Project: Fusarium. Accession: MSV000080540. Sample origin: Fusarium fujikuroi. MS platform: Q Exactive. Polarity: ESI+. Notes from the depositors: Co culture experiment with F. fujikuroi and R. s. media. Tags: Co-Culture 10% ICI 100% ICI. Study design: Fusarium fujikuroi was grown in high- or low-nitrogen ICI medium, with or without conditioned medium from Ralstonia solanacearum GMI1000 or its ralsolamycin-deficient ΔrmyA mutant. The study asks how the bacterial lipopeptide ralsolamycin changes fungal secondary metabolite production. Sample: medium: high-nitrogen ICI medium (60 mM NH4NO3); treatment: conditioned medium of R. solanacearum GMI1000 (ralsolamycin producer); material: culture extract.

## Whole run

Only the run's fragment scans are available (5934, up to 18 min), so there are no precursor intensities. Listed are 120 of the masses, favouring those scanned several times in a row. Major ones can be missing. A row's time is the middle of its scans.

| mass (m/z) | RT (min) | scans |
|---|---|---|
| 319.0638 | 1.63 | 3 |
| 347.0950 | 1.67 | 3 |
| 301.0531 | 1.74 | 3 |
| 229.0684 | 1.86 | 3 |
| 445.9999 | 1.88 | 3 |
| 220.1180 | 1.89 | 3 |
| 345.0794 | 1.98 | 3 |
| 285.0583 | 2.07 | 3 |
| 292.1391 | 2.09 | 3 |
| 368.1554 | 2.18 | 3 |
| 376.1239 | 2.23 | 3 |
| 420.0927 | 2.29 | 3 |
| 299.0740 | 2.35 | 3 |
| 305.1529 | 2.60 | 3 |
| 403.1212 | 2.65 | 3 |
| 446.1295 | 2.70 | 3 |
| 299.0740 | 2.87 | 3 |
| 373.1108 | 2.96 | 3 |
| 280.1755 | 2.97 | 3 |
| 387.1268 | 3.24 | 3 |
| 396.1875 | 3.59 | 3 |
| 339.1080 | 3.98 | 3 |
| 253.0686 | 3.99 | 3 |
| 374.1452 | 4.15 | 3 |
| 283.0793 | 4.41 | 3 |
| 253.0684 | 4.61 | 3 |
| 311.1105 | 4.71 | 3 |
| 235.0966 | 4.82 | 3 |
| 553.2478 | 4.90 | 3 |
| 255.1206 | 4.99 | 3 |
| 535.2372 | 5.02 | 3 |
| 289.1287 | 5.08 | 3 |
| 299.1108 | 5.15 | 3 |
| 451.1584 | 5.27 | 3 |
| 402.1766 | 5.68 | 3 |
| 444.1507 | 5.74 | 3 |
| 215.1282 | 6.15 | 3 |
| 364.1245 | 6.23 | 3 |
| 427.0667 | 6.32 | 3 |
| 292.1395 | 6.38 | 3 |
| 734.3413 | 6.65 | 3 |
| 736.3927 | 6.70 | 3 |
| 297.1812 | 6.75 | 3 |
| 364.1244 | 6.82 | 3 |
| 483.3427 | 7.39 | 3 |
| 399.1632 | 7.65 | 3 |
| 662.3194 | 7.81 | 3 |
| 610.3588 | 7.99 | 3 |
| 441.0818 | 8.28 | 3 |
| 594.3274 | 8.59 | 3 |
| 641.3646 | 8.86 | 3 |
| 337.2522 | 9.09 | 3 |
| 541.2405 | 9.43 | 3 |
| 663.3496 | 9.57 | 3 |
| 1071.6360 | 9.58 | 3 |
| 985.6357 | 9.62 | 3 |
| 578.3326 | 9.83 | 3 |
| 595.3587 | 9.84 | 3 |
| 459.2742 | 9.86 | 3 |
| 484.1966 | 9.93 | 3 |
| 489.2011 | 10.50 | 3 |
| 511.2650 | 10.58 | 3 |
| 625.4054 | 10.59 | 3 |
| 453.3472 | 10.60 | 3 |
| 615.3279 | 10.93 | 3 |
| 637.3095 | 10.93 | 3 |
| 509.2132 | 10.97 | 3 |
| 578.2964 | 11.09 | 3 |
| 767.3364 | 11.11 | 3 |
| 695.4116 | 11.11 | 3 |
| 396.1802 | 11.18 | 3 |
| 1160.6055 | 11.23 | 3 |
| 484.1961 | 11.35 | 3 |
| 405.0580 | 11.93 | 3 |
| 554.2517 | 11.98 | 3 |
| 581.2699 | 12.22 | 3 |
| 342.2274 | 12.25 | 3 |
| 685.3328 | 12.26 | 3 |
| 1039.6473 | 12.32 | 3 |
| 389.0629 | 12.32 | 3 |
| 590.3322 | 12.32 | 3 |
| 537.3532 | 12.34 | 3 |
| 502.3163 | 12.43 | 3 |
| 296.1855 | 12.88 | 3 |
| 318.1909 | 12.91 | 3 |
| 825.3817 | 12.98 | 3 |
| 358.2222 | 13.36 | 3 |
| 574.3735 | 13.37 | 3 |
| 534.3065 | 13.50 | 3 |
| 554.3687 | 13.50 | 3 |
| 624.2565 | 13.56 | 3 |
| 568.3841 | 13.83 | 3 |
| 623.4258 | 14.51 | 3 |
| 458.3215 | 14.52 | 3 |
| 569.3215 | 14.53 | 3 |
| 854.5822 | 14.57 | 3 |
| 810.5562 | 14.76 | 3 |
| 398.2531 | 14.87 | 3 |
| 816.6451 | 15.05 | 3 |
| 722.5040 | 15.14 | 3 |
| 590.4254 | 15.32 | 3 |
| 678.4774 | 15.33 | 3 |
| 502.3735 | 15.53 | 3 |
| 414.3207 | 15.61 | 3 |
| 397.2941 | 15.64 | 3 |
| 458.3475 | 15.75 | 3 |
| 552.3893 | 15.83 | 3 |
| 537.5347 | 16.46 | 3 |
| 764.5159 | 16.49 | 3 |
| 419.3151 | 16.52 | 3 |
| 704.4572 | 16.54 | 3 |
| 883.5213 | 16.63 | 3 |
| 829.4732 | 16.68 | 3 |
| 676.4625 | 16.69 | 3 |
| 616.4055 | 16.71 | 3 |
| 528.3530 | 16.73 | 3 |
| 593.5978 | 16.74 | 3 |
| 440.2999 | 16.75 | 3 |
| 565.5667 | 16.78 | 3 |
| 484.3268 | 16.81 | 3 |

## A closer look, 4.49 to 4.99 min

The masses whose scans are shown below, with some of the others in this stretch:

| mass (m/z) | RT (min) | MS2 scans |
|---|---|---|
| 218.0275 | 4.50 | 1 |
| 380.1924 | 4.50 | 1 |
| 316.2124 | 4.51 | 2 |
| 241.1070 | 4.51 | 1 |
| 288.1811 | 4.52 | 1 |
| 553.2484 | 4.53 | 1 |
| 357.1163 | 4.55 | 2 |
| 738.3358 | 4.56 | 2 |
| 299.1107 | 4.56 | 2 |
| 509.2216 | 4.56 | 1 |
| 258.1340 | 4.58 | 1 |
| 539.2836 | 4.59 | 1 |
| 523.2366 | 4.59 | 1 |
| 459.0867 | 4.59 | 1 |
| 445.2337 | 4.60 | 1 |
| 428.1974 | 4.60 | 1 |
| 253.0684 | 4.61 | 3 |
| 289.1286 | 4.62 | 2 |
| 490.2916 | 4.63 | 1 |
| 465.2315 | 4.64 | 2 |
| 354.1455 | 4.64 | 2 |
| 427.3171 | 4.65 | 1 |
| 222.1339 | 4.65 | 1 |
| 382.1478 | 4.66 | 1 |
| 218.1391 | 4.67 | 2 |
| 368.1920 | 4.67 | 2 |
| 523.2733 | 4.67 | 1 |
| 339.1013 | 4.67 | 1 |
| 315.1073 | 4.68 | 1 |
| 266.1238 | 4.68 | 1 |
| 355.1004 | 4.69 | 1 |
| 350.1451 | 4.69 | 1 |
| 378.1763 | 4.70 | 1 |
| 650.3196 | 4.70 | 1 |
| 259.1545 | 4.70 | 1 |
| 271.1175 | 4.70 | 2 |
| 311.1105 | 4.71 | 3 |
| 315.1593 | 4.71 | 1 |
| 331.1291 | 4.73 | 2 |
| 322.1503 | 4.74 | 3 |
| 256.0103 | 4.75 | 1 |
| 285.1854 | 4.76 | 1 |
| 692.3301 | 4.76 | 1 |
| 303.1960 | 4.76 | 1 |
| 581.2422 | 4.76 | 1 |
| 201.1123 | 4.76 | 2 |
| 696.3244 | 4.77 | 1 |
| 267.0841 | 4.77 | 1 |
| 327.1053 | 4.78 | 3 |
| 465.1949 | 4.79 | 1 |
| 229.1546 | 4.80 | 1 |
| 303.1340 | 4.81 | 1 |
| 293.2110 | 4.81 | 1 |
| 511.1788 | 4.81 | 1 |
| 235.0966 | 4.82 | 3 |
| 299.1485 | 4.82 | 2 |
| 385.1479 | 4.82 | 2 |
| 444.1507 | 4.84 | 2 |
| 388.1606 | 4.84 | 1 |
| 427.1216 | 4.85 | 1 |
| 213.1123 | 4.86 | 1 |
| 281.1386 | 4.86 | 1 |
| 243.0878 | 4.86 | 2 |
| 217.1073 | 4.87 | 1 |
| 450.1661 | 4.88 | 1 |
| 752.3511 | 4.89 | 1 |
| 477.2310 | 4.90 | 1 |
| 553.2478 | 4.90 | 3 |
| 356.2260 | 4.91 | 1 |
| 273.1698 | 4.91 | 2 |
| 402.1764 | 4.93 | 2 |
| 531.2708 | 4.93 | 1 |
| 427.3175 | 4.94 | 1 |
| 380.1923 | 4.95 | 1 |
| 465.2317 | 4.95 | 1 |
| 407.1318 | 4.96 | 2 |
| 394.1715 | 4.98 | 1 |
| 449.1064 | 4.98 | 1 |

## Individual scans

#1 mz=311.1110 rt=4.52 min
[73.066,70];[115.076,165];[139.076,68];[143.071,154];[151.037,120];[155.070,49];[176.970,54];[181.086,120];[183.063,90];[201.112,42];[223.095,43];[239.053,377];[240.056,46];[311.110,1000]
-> Low-mass fragments fit 115.076 C6H11O2+.

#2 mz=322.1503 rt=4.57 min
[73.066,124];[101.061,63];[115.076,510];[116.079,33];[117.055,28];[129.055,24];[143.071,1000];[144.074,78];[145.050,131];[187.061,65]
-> Tentative composition C13H24NO8+.
Annotated peaks: 187.061: C8H11O5+ | 145.050: C6H9O4+ | 115.076: C6H11O2+ | 101.061: C5H9O2+ | 73.066: C4H9O+

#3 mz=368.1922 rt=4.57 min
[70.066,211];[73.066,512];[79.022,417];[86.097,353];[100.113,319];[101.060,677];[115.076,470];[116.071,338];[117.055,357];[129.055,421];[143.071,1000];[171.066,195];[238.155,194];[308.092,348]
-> Tentative composition C15H30NO9+. This ion alone may not settle the call.
Annotated peaks: 171.066: C8H11O4+ | 129.055: C6H9O3+ | 117.055: C5H9O3+ | 116.071: C5H10NO2+ | 115.076: C6H11O2+ | 101.060: C5H9O2+ | 100.113: C6H14N+ | 86.097: C5H12N+ | 73.066: C4H9O+ | 70.066: C4H8N+

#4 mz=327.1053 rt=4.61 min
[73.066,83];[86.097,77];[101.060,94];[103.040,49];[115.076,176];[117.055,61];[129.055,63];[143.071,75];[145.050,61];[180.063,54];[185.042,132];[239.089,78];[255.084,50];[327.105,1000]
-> Low-mass fragments fit 129.055 C6H9O3+, 117.055 C5H9O3+, 115.076 C6H11O2+, 103.040 C4H7O3+, 101.060 C5H9O2+, 86.097 C5H12N+. Possible markers: 86.097 (leucine or isoleucine immonium).

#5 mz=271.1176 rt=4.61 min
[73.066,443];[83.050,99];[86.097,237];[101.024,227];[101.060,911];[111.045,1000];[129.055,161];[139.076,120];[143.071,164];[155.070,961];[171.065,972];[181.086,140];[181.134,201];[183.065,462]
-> Neutral losses: C5H8O4 to 139.076. Low-mass fragments fit 129.055 C6H9O3+, 111.045 C6H7O2+, 101.060 C5H9O2+, 101.024 C4H5O3+, 86.097 C5H12N+, 83.050 C5H7O+. Possible markers: 86.097 (leucine or isoleucine immonium).

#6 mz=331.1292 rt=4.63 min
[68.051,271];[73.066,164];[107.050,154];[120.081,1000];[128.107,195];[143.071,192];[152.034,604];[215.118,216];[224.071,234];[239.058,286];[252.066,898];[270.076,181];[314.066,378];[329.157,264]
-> Formula candidates: C17H19N2O5+, score 0.22. Low-mass fragments fit 128.107 C7H14NO+, 120.081 C8H10N+, 107.050 C7H7O+. Possible markers: 120.081 (phenylalanine immonium).

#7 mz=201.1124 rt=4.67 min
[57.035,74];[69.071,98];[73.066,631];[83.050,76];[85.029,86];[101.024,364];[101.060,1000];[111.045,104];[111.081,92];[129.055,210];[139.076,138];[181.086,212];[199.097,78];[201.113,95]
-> Ion formula C10H17O4+; adduct and structure open.
Annotated peaks: 201.113: precursor | 139.076: C8H11O2+ (C2H6O2 lost) | 129.055: C6H9O3+ (C4H8O lost) | 111.081: C7H11O+ (C3H6O3 lost) | 111.045: C6H7O2+ (C4H10O2 lost) | 101.060: C5H9O2+ | 101.024: C4H5O3+ | 85.029: C4H5O2+ | 83.050: C5H7O+ | 73.066: C4H9O+ | 69.071: C5H9+ | 57.035: C3H5O+

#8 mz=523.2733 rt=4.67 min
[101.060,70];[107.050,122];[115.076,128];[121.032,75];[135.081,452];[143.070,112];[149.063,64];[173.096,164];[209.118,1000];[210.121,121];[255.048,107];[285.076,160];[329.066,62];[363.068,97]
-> Low-mass fragments fit 135.081 C9H11O+, 115.076 C6H11O2+, 107.050 C7H7O+, 101.060 C5H9O2+.

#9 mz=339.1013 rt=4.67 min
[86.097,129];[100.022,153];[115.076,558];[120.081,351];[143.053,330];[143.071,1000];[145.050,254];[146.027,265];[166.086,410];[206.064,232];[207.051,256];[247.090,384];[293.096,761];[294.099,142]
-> Formula candidates: C15H19N2O5S+, score 0.47. Low-mass fragments fit 120.081 C8H10N+, 115.076 C6H11O2+, 86.097 C5H12N+. Possible markers: 120.081 (phenylalanine immonium).

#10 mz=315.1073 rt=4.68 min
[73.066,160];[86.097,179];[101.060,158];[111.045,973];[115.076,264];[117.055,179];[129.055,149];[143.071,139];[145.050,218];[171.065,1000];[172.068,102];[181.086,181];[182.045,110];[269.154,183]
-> Formula only (level 4): ion C14H19O8+; adduct uncertain.
Annotated peaks: 181.086: C10H13O3+ | 171.065: C8H11O4+ | 145.050: C6H9O4+ | 129.055: C6H9O3+ | 117.055: C5H9O3+ | 115.076: C6H11O2+ | 111.045: C6H7O2+ | 101.060: C5H9O2+ | 73.066: C4H9O+

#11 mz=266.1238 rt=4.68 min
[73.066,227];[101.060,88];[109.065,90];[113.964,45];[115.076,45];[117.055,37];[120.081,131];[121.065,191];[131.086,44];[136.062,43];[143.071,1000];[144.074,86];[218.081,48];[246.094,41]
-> Formula candidates: C10H20NO7+, score 0.20. Low-mass fragments fit 101.060 C5H9O2+.

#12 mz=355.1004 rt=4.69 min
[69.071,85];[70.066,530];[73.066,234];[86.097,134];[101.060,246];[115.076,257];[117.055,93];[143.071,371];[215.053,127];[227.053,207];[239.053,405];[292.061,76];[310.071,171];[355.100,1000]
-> Low-mass fragments fit 117.055 C5H9O3+, 115.076 C6H11O2+, 101.060 C5H9O2+, 86.097 C5H12N+. Possible markers: 86.097 (leucine or isoleucine immonium).

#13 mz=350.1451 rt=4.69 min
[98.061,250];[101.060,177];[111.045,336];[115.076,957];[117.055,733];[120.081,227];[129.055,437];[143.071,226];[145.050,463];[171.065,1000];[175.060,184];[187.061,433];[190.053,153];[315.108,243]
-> Low-mass fragments fit 129.055 C6H9O3+, 120.081 C8H10N+, 117.055 C5H9O3+, 115.076 C6H11O2+, 111.045 C6H7O2+, 101.060 C5H9O2+, 98.061 C5H8NO+. Possible markers: 120.081 (phenylalanine immonium).

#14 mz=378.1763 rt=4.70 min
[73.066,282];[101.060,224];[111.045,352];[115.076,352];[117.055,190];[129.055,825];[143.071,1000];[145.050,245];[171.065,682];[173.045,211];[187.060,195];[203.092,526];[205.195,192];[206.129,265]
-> Low-mass fragments fit 129.055 C6H9O3+, 117.055 C5H9O3+, 115.076 C6H11O2+, 111.045 C6H7O2+, 101.060 C5H9O2+.

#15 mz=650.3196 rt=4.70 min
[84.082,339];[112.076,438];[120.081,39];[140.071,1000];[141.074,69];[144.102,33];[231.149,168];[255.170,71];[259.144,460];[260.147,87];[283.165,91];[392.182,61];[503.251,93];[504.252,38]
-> Low-mass fragments fit 140.071 C7H10NO2+, 112.076 C6H10NO+, 84.082 C5H10N+. Possible markers: 84.082 (lysine or pipecolate immonium).

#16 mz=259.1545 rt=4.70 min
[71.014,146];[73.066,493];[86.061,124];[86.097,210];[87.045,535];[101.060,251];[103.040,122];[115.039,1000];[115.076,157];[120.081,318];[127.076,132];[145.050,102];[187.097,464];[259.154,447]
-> Low-mass fragments fit 127.076 C7H11O2+, 120.081 C8H10N+, 115.076 C6H11O2+, 115.039 C5H7O3+, 103.040 C4H7O3+, 101.060 C5H9O2+, 87.045 C4H7O2+, 86.097 C5H12N+, 86.061 C4H8NO+. Possible markers: 120.081 (phenylalanine immonium), 86.097 (leucine or isoleucine immonium).

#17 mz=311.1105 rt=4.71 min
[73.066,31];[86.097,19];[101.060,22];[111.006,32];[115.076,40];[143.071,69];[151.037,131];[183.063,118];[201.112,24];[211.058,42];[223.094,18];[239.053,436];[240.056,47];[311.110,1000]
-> Low-mass fragments fit 115.076 C6H11O2+, 101.060 C5H9O2+.

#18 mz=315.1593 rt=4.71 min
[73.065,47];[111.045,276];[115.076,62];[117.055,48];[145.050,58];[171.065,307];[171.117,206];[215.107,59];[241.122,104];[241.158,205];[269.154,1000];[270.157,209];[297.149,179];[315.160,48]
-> Ion formula C19H23O4+; adduct and structure open.
Annotated peaks: 315.160: precursor | 297.149: C19H21O3+ (H2O lost) | 269.154: C18H21O2+ (CH2O2 lost) | 241.158: C17H21O+ (C2H2O3 lost) | 215.107: C14H15O2+ | 171.117: C13H15+ | 171.065: C8H11O4+ | 145.050: C6H9O4+ | 117.055: C5H9O3+ | 115.076: C6H11O2+ | 111.045: C6H7O2+ | 73.065: C4H9O+

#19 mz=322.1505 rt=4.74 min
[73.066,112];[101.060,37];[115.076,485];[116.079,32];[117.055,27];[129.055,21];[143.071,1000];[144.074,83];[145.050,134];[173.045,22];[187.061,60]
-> Tentative composition C13H24NO8+.
Annotated peaks: 187.061: C8H11O5+ | 145.050: C6H9O4+ | 115.076: C6H11O2+ | 73.066: C4H9O+

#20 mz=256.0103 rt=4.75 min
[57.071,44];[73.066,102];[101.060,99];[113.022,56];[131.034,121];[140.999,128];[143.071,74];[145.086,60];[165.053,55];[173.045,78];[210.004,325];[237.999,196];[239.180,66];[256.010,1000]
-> Unassigned.

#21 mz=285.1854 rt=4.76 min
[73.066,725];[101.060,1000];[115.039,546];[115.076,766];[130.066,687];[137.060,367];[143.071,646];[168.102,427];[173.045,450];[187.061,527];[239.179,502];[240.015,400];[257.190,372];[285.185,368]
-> Low-mass fragments fit 115.076 C6H11O2+, 101.060 C5H9O2+.

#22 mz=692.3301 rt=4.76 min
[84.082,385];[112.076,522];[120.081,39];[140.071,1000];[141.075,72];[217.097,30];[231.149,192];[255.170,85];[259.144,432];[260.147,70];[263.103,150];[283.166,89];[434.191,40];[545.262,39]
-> Low-mass fragments fit 140.071 C7H10NO2+, 112.076 C6H10NO+, 84.082 C5H10N+. Possible markers: 84.082 (lysine or pipecolate immonium).

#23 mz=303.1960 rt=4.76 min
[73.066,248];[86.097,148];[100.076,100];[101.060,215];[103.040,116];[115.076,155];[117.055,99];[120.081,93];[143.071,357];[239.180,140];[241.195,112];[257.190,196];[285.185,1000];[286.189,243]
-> Formula only (level 4): ion C19H27O3+; adduct uncertain.
Annotated peaks: 285.185: C19H25O2+ (H2O lost) | 257.190: C18H25O+ (CH2O2 lost) | 241.195: C18H25+ (CH2O3 lost) | 239.180: C18H23+ (CH2O2 + H2O lost) | 117.055: C5H9O3+ | 115.076: C6H11O2+ | 103.040: C4H7O3+ | 101.060: C5H9O2+ | 73.066: C4H9O+

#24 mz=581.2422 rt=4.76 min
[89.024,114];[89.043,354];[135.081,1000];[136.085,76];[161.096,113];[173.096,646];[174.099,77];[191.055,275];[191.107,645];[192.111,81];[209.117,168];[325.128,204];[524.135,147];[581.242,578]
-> Low-mass fragments fit 135.081 C9H11O+, 89.024 C3H5O3+.

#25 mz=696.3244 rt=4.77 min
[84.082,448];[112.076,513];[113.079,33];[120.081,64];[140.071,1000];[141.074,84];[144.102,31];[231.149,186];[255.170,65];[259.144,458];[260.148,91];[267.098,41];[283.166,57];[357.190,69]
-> Low-mass fragments fit 140.071 C7H10NO2+, 120.081 C8H10N+, 112.076 C6H10NO+, 84.082 C5H10N+. Possible markers: 84.082 (lysine or pipecolate immonium).

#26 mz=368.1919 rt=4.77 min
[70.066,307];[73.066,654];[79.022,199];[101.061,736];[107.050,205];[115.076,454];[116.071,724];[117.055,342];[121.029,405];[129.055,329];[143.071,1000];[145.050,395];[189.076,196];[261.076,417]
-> Formula candidates: C15H30NO9+, score 0.55. Under C15H30NO9+: fragment formulas: 189.076 C8H13O5+, 145.050 C6H9O4+, 129.055 C6H9O3+, 121.029 C7H5O2+, 117.055 C5H9O3+, 115.076 C6H11O2+, 107.050 C7H7O+, 101.061 C5H9O2+, 73.066 C4H9O+.

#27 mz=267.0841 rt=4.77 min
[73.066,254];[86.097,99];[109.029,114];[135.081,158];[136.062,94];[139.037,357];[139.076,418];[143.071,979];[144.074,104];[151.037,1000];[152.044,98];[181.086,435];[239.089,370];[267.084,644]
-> Tentative composition C11H16NaO6+. This scan alone may not settle the call.
Annotated peaks: 267.084: precursor | 239.089: C10H16NaO5+ (CO lost) | 181.086: C10H13O3+ (CH3NaO3 lost) | 151.037: C6H8NaO3+ | 139.076: C8H11O2+ | 139.037: C5H8NaO3+ | 135.081: C9H11O+ | 109.029: C6H5O2+ | 73.066: C4H9O+

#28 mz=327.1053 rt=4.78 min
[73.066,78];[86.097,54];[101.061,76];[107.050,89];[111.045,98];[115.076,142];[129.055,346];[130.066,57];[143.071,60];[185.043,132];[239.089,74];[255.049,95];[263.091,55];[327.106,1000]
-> Neutral losses: CH2O2 + H2O to 263.091. Low-mass fragments fit 129.055 C6H9O3+, 115.076 C6H11O2+, 111.045 C6H7O2+, 107.050 C7H7O+, 101.061 C5H9O2+, 86.097 C5H12N+. Possible markers: 86.097 (leucine or isoleucine immonium).

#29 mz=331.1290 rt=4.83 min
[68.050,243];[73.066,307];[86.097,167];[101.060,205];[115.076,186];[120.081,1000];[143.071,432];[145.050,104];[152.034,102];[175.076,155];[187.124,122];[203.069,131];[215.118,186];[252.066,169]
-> Low-mass fragments fit 120.081 C8H10N+, 115.076 C6H11O2+, 101.060 C5H9O2+, 86.097 C5H12N+. Possible markers: 120.081 (phenylalanine immonium), 86.097 (leucine or isoleucine immonium).

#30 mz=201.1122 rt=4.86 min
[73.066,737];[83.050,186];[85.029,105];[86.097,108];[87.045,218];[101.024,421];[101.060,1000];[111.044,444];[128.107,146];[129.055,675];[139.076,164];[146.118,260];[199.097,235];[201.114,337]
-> Possibly a dimer of the ion at 101.060. Low-mass fragments fit 129.055 C6H9O3+, 128.107 C7H14NO+, 111.044 C6H7O2+, 101.060 C5H9O2+, 101.024 C4H5O3+, 87.045 C4H7O2+, 85.029 C4H5O2+, 83.050 C5H7O+.

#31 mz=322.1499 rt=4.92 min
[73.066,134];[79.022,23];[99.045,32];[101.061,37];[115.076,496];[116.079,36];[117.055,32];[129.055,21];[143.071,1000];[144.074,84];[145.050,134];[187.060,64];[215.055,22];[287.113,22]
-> Tentative composition C13H24NO8+.
Annotated peaks: 187.060: C8H11O5+ | 145.050: C6H9O4+ | 115.076: C6H11O2+ | 73.066: C4H9O+

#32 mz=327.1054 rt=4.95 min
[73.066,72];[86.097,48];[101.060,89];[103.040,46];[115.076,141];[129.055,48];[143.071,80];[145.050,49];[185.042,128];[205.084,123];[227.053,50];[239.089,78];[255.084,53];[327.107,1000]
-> Low-mass fragments fit 129.055 C6H9O3+, 115.076 C6H11O2+, 103.040 C4H7O3+, 101.060 C5H9O2+, 86.097 C5H12N+. Possible markers: 86.097 (leucine or isoleucine immonium).

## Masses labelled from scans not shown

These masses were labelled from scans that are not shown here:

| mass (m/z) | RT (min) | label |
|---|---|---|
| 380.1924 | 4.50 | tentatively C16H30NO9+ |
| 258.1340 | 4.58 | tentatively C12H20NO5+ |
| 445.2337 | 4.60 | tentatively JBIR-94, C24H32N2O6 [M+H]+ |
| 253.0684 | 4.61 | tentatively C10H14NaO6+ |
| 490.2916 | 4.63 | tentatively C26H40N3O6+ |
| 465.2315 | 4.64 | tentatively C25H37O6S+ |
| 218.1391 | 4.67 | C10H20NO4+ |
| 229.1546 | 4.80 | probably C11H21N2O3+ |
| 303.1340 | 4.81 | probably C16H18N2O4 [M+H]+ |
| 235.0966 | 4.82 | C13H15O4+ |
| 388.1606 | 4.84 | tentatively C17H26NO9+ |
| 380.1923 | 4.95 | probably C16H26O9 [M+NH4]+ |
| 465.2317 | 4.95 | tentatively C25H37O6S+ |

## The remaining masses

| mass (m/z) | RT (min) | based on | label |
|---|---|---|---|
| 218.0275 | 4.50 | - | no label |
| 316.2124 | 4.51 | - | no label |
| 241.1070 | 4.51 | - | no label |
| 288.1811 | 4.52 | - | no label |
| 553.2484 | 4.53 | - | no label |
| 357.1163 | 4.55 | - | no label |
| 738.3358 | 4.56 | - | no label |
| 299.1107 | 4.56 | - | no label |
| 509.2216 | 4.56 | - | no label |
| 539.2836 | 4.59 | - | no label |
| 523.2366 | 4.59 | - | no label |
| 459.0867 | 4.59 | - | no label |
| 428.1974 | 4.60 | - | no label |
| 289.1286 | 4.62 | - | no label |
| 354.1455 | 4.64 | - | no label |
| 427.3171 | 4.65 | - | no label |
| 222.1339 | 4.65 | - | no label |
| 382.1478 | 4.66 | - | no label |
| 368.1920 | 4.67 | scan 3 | tentatively C15H30NO9+ |
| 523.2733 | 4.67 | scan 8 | no label |
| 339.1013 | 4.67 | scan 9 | no label |
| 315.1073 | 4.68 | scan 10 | C14H19O8+ |
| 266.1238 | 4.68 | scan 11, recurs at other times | no label (perhaps background, or a peak's tail) |
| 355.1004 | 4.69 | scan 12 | no label |
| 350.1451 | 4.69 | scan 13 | no label |
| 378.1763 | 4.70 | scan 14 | no label |
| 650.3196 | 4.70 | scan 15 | no label |
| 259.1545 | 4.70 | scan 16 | no label |
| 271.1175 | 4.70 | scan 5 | no label |
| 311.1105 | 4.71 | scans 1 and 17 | no label |
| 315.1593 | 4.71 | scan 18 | C19H23O4+ |
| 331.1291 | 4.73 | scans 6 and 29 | no label |
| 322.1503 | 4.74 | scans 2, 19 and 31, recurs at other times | tentatively C13H24NO8+ (perhaps background, or a peak's tail) |
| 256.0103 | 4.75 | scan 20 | no label |
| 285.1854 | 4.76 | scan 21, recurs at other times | no label (perhaps background, or a peak's tail) |
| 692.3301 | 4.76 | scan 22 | no label |
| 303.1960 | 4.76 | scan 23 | C19H27O3+ |
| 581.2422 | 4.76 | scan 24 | no label |
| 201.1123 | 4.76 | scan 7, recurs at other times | C10H17O4+ (perhaps background, or a peak's tail) |
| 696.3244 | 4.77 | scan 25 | no label |
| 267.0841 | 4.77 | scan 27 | tentatively C11H16NaO6+ |
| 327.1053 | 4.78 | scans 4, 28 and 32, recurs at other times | no label (perhaps background, or a peak's tail) |
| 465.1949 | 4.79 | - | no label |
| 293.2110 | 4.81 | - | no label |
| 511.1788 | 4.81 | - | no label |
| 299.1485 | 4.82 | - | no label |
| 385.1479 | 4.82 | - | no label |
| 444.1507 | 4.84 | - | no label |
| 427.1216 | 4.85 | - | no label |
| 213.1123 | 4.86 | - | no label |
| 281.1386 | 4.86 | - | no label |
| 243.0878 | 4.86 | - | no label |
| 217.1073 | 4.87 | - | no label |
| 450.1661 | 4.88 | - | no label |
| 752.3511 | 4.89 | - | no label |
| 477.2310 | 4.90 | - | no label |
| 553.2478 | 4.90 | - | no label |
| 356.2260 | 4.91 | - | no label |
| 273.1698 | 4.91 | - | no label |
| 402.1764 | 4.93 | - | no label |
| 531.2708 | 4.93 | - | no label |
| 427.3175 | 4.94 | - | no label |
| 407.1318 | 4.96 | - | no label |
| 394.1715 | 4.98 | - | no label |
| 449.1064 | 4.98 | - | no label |